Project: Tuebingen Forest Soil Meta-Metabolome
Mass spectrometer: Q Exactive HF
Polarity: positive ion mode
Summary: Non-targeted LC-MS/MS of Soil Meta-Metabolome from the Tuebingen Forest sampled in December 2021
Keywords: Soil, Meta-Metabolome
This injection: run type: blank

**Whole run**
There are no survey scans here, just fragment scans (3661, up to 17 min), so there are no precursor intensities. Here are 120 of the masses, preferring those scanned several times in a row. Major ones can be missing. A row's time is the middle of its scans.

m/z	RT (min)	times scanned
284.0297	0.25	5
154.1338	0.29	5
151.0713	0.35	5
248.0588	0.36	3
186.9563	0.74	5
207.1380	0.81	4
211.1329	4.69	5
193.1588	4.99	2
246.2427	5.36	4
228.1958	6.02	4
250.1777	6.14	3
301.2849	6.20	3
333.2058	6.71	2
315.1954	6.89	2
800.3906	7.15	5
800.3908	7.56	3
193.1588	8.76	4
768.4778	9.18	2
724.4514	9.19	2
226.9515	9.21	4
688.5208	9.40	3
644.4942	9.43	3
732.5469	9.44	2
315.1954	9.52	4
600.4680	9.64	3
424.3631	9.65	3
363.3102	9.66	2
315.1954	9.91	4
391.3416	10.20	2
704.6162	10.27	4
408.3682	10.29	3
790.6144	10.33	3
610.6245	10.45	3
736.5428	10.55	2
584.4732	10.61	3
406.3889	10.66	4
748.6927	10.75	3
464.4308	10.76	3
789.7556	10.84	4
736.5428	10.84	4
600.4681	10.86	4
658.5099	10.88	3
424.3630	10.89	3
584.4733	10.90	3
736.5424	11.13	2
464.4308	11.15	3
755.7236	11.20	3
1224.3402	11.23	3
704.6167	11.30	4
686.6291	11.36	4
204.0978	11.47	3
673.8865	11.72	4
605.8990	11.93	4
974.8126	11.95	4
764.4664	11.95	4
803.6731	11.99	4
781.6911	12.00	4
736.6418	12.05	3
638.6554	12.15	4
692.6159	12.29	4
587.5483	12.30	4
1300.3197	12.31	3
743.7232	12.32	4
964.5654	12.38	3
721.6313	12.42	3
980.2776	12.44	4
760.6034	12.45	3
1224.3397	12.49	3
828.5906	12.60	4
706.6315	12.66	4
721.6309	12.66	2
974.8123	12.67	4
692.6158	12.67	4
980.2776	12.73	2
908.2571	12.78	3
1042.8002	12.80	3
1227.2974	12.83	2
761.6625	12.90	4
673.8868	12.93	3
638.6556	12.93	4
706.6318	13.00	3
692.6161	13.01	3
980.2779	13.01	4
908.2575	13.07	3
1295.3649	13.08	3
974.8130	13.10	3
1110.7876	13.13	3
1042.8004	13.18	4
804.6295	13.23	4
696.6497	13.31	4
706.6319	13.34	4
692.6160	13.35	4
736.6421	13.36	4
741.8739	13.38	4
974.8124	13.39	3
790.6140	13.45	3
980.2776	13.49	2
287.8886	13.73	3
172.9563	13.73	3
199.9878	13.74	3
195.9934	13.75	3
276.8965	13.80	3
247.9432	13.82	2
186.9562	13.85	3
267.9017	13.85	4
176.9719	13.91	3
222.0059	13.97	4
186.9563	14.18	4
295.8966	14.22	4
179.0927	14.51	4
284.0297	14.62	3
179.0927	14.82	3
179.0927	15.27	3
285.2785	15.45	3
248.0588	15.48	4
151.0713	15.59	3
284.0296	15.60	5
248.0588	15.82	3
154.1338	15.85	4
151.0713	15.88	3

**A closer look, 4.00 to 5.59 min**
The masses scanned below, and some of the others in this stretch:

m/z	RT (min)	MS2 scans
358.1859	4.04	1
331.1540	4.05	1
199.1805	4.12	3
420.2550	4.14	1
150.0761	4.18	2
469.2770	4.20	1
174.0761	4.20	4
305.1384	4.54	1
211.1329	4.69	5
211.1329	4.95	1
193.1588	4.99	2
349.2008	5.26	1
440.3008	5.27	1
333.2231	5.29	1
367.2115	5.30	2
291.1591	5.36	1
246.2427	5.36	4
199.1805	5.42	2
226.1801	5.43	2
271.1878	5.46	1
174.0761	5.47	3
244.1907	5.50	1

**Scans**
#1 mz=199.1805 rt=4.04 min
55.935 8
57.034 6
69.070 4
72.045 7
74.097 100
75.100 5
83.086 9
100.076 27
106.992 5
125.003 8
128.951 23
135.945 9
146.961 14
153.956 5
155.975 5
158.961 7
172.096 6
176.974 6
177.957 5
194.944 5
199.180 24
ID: Ion C11H23N2O+, likely [M+H]+ of C11H22N2O; structure open.
Peak assignments:
m/z 199.180 C11H23N2O+ (precursor)
m/z 100.076 C5H10NO+ (C6H13N lost)
m/z 83.086 C6H11+
m/z 74.097 C4H12N+
m/z 72.045 C3H6NO+
m/z 69.070 C5H9+
m/z 57.034 C3H5O+
Chance of each structure for C11H22N2O [M+H]+:
3-cyclohexyl-1,1-diethylurea, CCN(CC)C(=O)NC1CCCCC1: 0.45
not listed: 0.55

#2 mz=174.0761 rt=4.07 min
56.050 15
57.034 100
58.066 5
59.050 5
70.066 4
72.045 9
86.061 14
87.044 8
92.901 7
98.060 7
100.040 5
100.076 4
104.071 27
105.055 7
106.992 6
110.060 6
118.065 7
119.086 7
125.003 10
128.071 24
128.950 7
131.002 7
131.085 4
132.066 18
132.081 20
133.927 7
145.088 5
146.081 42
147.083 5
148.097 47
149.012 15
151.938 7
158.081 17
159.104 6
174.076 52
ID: Composition C7H12NO4+; not identified further.
Peak assignments:
m/z 174.076 C7H12NO4+ (precursor)
m/z 146.081 C6H12NO3+ (CO lost)
m/z 132.066 C5H10NO3+ (C2H2O lost)
m/z 128.071 C6H10NO2+ (CH2O2 lost)
m/z 110.060 C6H8NO+ (CH2O2 + H2O lost)
m/z 105.055 C4H9O3+ (C3H3NO lost)
m/z 104.071 C4H10NO2+ (C3H2O2 lost)
m/z 100.076 C5H10NO+ (C2H2O3 lost)
m/z 100.040 C4H6NO2+ (C3H6O2 lost)
m/z 98.060 C5H8NO+ (C2H4O3 lost)
m/z 87.044 C4H7O2+ (C3H5NO2 lost)
m/z 86.061 C4H8NO+ (C3H4O3 lost)
m/z 72.045 C3H6NO+
m/z 70.066 C4H8N+
m/z 59.050 C3H7O+
m/z 58.066 C3H8N+
m/z 57.034 C3H5O+
m/z 56.050 C3H6N+

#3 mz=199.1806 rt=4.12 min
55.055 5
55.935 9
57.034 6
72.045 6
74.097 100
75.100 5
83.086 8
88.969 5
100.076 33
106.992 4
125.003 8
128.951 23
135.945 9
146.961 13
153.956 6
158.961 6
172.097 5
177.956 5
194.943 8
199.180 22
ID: Ion C11H23N2O+, likely [M+H]+ of C11H22N2O; structure open. Class: Organic carbonic acids and derivatives.
Peak assignments:
m/z 199.180 C11H23N2O+ (precursor)
m/z 100.076 C5H10NO+ (C6H13N lost)
m/z 83.086 C6H11+
m/z 74.097 C4H12N+
m/z 72.045 C3H6NO+
m/z 57.034 C3H5O+
m/z 55.055 C4H7+
Chance of each structure for C11H22N2O [M+H]+:
3-cyclohexyl-1,1-diethylurea, CCN(CC)C(=O)NC1CCCCC1: 0.45
not listed: 0.55

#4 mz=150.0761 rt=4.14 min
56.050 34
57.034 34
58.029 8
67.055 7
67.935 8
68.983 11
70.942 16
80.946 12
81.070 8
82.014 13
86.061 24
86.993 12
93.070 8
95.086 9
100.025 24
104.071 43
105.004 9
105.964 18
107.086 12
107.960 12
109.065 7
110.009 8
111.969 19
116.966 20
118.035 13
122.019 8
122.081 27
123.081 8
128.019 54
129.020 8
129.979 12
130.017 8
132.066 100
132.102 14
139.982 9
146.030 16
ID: Ion C5H12NO4+, likely [M+H]+ of C5H11NO4; structure open.
Peak assignments:
m/z 132.066 C5H10NO3+ (H2O lost)
m/z 122.081 C4H12NO3+ (CO lost)
m/z 104.071 C4H10NO2+ (CH2O2 lost)
m/z 86.061 C4H8NO+ (CH2O2 + H2O lost)
m/z 58.029 C2H4NO+ (C3H8O3 lost)
m/z 57.034 C3H5O+ (C2H7NO3 lost)
m/z 56.050 C3H6N+ (C2H6O4 lost)

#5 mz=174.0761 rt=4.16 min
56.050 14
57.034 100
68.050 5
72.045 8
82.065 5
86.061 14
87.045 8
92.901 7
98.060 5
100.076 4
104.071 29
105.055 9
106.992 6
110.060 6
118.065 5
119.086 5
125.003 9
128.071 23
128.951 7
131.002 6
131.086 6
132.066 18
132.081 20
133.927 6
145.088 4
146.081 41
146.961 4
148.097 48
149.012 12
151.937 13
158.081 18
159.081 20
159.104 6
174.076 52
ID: Composition C7H12NO4+; not identified further.
Peak assignments:
m/z 174.076 C7H12NO4+ (precursor)
m/z 146.081 C6H12NO3+ (CO lost)
m/z 132.066 C5H10NO3+ (C2H2O lost)
m/z 128.071 C6H10NO2+ (CH2O2 lost)
m/z 110.060 C6H8NO+ (CH2O2 + H2O lost)
m/z 105.055 C4H9O3+ (C3H3NO lost)
m/z 104.071 C4H10NO2+ (C3H2O2 lost)
m/z 100.076 C5H10NO+ (C2H2O3 lost)
m/z 98.060 C5H8NO+ (C2H4O3 lost)
m/z 87.045 C4H7O2+ (C3H5NO2 lost)
m/z 86.061 C4H8NO+ (C3H4O3 lost)
m/z 82.065 C5H8N+ (C2H4O4 lost)
m/z 72.045 C3H6NO+
m/z 68.050 C4H6N+
m/z 57.034 C3H5O+
m/z 56.050 C3H6N+

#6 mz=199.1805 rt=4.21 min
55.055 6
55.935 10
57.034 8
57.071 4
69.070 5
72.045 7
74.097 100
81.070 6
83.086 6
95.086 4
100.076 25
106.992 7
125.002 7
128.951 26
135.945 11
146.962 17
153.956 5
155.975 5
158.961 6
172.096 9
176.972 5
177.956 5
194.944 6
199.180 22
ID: Ion C11H23N2O+, likely [M+H]+ of C11H22N2O; structure open.
Peak assignments:
m/z 199.180 C11H23N2O+ (precursor)
m/z 100.076 C5H10NO+ (C6H13N lost)
m/z 95.086 C7H11+
m/z 83.086 C6H11+
m/z 81.070 C6H9+
m/z 74.097 C4H12N+
m/z 72.045 C3H6NO+
m/z 69.070 C5H9+
m/z 57.071 C4H9+
m/z 57.034 C3H5O+
m/z 55.055 C4H7+
Chance of each structure for C11H22N2O [M+H]+:
3-cyclohexyl-1,1-diethylurea, CCN(CC)C(=O)NC1CCCCC1: 0.45
not listed: 0.55

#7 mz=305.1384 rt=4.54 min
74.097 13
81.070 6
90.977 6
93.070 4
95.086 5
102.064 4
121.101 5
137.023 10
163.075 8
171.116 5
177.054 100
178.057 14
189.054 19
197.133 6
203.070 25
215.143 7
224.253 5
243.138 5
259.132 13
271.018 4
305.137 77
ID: Small ions: 121.101 C9H13+, 95.086 C7H11+, 81.070 C6H9+, 74.097 C4H12N+.

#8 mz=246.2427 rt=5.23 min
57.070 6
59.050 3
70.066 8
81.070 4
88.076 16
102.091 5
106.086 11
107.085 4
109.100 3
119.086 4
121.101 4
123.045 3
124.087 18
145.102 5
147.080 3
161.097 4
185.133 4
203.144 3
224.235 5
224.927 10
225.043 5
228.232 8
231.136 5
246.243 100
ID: Composition C14H32NO2+; not identified further.

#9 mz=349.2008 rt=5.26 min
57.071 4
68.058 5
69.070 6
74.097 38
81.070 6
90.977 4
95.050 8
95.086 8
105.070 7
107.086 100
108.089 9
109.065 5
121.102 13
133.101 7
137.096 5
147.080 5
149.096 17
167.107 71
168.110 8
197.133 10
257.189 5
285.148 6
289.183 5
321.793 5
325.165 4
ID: Ion C20H29O5+, likely [M+H]+ of C20H28O5; structure open.
Peak assignments:
m/z 197.133 C15H17+
m/z 167.107 C10H15O2+
m/z 149.096 C10H13O+
m/z 147.080 C10H11O+
m/z 137.096 C9H13O+
m/z 133.101 C10H13+
m/z 121.102 C9H13+
m/z 109.065 C7H9O+
m/z 107.086 C8H11+
m/z 105.070 C8H9+
m/z 95.086 C7H11+
m/z 95.050 C6H7O+
m/z 81.070 C6H9+
m/z 69.070 C5H9+
m/z 57.071 C4H9+

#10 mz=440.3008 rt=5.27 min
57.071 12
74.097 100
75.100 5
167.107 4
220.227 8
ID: Best ion formula, uncertain: C24H42NO6+.
Peak assignments:
m/z 167.107 C10H15O2+
m/z 74.097 C4H12N+
m/z 57.071 C4H9+

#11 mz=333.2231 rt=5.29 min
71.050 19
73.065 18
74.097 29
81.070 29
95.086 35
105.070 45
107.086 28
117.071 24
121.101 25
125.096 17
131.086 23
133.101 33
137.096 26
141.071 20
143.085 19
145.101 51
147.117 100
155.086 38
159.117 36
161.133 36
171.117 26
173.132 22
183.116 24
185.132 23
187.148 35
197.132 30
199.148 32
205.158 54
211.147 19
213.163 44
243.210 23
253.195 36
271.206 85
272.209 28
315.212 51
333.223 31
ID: Mass differences fit H2O to 315.212. Small ions: 161.133 C12H17+, 159.117 C12H15+, 155.086 C12H11+, 141.071 C11H9+, 137.096 C9H13O+, 133.101 C10H13+, 131.086 C10H11+, 125.096 C8H13O+, 121.101 C9H13+, 107.086 C8H11+, 105.070 C8H9+, 95.086 C7H11+, 81.070 C6H9+, 74.097 C4H12N+, 73.065 C4H9O+, 71.050 C4H7O+.

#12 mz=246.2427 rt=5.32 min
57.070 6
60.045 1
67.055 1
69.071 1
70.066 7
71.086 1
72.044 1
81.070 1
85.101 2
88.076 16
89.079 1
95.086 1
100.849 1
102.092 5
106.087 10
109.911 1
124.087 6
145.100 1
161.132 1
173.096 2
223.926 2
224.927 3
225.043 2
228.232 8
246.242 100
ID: Composition C14H32NO2+; not identified further.
Peak assignments:
m/z 246.242 C14H32NO2+ (precursor)
m/z 228.232 C14H30NO+ (H2O lost)
m/z 95.086 C7H11+
m/z 85.101 C6H13+
m/z 81.070 C6H9+
m/z 71.086 C5H11+
m/z 69.071 C5H9+
m/z 67.055 C5H7+
m/z 57.070 C4H9+

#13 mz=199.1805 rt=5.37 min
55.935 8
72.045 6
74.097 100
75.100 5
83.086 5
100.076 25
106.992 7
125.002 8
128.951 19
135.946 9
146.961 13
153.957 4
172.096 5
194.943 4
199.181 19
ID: Ion C11H23N2O+, likely [M+H]+ of C11H22N2O; structure open. Class: Organic carbonic acids and derivatives.
Peak assignments:
m/z 199.181 C11H23N2O+ (precursor)
m/z 100.076 C5H10NO+ (C6H13N lost)
m/z 83.086 C6H11+
m/z 74.097 C4H12N+
m/z 72.045 C3H6NO+
Chance of each structure for C11H22N2O [M+H]+:
3-cyclohexyl-1,1-diethylurea, CCN(CC)C(=O)NC1CCCCC1: 0.45
not listed: 0.55

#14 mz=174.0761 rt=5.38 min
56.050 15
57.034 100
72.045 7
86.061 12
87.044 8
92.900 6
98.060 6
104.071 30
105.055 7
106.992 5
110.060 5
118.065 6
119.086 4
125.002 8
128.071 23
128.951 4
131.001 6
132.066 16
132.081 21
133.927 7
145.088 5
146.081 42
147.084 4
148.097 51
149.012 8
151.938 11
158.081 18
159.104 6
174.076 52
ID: Composition C7H12NO4+; not identified further.
Peak assignments:
m/z 174.076 C7H12NO4+ (precursor)
m/z 146.081 C6H12NO3+ (CO lost)
m/z 132.066 C5H10NO3+ (C2H2O lost)
m/z 128.071 C6H10NO2+ (CH2O2 lost)
m/z 110.060 C6H8NO+ (CH2O2 + H2O lost)
m/z 105.055 C4H9O3+ (C3H3NO lost)
m/z 104.071 C4H10NO2+ (C3H2O2 lost)
m/z 98.060 C5H8NO+ (C2H4O3 lost)
m/z 87.044 C4H7O2+ (C3H5NO2 lost)
m/z 86.061 C4H8NO+ (C3H4O3 lost)
m/z 72.045 C3H6NO+
m/z 57.034 C3H5O+
m/z 56.050 C3H6N+

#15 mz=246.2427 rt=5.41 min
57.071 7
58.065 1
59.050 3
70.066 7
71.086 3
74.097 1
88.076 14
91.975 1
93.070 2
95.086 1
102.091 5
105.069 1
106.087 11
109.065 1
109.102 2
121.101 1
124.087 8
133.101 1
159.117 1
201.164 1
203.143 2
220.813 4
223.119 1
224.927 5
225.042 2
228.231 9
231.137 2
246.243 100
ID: Composition C14H32NO2+; not identified further.
Peak assignments:
m/z 246.243 C14H32NO2+ (precursor)
m/z 121.101 C9H13+
m/z 109.102 C8H13+
m/z 95.086 C7H11+
m/z 93.070 C7H9+
m/z 71.086 C5H11+
m/z 59.050 C3H7O+
m/z 57.071 C4H9+

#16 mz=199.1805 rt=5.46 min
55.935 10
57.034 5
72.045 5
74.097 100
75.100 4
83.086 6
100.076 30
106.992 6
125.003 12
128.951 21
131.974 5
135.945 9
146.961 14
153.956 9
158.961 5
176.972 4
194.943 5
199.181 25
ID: Ion C11H23N2O+, likely [M+H]+ of C11H22N2O; structure open.
Peak assignments:
m/z 199.181 C11H23N2O+ (precursor)
m/z 100.076 C5H10NO+ (C6H13N lost)
m/z 83.086 C6H11+
m/z 74.097 C4H12N+
m/z 72.045 C3H6NO+
m/z 57.034 C3H5O+
Chance of each structure for C11H22N2O [M+H]+:
3-cyclohexyl-1,1-diethylurea, CCN(CC)C(=O)NC1CCCCC1: 0.45
not listed: 0.55

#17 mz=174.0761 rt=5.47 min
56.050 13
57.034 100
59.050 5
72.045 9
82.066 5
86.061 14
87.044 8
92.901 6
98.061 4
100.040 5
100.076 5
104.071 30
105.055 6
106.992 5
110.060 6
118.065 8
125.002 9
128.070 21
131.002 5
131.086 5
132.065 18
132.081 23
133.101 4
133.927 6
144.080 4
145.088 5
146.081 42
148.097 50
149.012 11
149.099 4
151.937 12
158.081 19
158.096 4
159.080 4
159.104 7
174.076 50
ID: Composition C7H12NO4+; not identified further.
Peak assignments:
m/z 174.076 C7H12NO4+ (precursor)
m/z 146.081 C6H12NO3+ (CO lost)
m/z 132.065 C5H10NO3+ (C2H2O lost)
m/z 128.070 C6H10NO2+ (CH2O2 lost)
m/z 110.060 C6H8NO+ (CH2O2 + H2O lost)
m/z 105.055 C4H9O3+ (C3H3NO lost)
m/z 104.071 C4H10NO2+ (C3H2O2 lost)
m/z 100.076 C5H10NO+ (C2H2O3 lost)
m/z 100.040 C4H6NO2+ (C3H6O2 lost)
m/z 98.061 C5H8NO+ (C2H4O3 lost)
m/z 87.044 C4H7O2+ (C3H5NO2 lost)
m/z 86.061 C4H8NO+ (C3H4O3 lost)
m/z 82.066 C5H8N+ (C2H4O4 lost)
m/z 72.045 C3H6NO+
m/z 59.050 C3H7O+
m/z 57.034 C3H5O+
m/z 56.050 C3H6N+

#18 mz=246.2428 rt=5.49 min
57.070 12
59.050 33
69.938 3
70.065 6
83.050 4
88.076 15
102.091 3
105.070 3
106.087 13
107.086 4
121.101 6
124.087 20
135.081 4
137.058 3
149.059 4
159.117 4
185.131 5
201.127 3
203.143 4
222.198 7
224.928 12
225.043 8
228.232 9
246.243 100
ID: Composition C14H32NO2+; not identified further.
Peak assignments:
m/z 246.243 C14H32NO2+ (precursor)
m/z 228.232 C14H30NO+ (H2O lost)
m/z 121.101 C9H13+
m/z 107.086 C8H11+
m/z 83.050 C5H7O+
m/z 59.050 C3H7O+
m/z 57.070 C4H9+

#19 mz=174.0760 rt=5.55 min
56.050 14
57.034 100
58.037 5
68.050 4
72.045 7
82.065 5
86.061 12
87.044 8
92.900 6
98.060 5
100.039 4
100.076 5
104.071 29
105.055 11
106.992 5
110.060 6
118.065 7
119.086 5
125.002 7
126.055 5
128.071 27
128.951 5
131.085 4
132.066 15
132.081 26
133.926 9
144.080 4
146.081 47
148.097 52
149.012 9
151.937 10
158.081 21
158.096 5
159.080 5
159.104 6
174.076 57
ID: Composition C7H12NO4+; not identified further.
Peak assignments:
m/z 174.076 C7H12NO4+ (precursor)
m/z 146.081 C6H12NO3+ (CO lost)
m/z 132.066 C5H10NO3+ (C2H2O lost)
m/z 128.071 C6H10NO2+ (CH2O2 lost)
m/z 126.055 C6H8NO2+ (CH4O2 lost)
m/z 110.060 C6H8NO+ (CH2O2 + H2O lost)
m/z 105.055 C4H9O3+ (C3H3NO lost)
m/z 104.071 C4H10NO2+ (C3H2O2 lost)
m/z 100.076 C5H10NO+ (C2H2O3 lost)
m/z 100.039 C4H6NO2+ (C3H6O2 lost)
m/z 98.060 C5H8NO+ (C2H4O3 lost)
m/z 87.044 C4H7O2+ (C3H5NO2 lost)
m/z 86.061 C4H8NO+ (C3H4O3 lost)
m/z 82.065 C5H8N+ (C2H4O4 lost)
m/z 72.045 C3H6NO+
m/z 68.050 C4H6N+
m/z 57.034 C3H5O+
m/z 56.050 C3H6N+

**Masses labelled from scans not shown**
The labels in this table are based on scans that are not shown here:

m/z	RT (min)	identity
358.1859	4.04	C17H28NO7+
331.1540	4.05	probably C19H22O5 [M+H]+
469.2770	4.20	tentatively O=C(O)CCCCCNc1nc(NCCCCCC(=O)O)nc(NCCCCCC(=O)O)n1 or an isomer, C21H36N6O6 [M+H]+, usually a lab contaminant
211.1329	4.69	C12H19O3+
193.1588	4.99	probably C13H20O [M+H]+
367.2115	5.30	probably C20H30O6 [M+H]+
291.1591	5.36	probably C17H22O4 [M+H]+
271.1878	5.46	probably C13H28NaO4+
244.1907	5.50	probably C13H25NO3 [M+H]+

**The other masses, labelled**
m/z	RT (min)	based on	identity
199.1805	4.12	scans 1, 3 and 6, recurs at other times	probably C11H22N2O [M+H]+ (perhaps background, or a peak's tail)
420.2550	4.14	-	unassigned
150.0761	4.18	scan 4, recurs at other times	probably C5H11NO4 [M+H]+ (perhaps background, or a peak's tail)
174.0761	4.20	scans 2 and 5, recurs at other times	C7H12NO4+ (perhaps background, or a peak's tail)
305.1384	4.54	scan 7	unassigned
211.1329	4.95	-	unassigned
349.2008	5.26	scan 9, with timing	probably [M+H-H2O]+ of the molecule that gives 367.2115 (C20H30O6)
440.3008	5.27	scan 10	tentatively C24H42NO6+
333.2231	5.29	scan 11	unassigned
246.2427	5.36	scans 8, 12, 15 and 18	probably C14H32NO2+
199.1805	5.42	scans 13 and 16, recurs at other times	probably C11H22N2O [M+H]+ (perhaps background, or a peak's tail)
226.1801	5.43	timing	probably [M+H-H2O]+ of the molecule that gives 244.1907 (C13H25NO3)
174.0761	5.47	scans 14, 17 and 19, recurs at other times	C7H12NO4+ (perhaps background, or a peak's tail)

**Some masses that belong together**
- At 5.30 min, 2 masses probably come from one molecule, C20H30O6: 367.2115 [M+H]+ and 349.2008 [M+H-H2O]+.
- At 5.50 min, 2 masses probably come from one molecule, C13H25NO3: 244.1907 [M+H]+ and 226.1801 [M+H-H2O]+.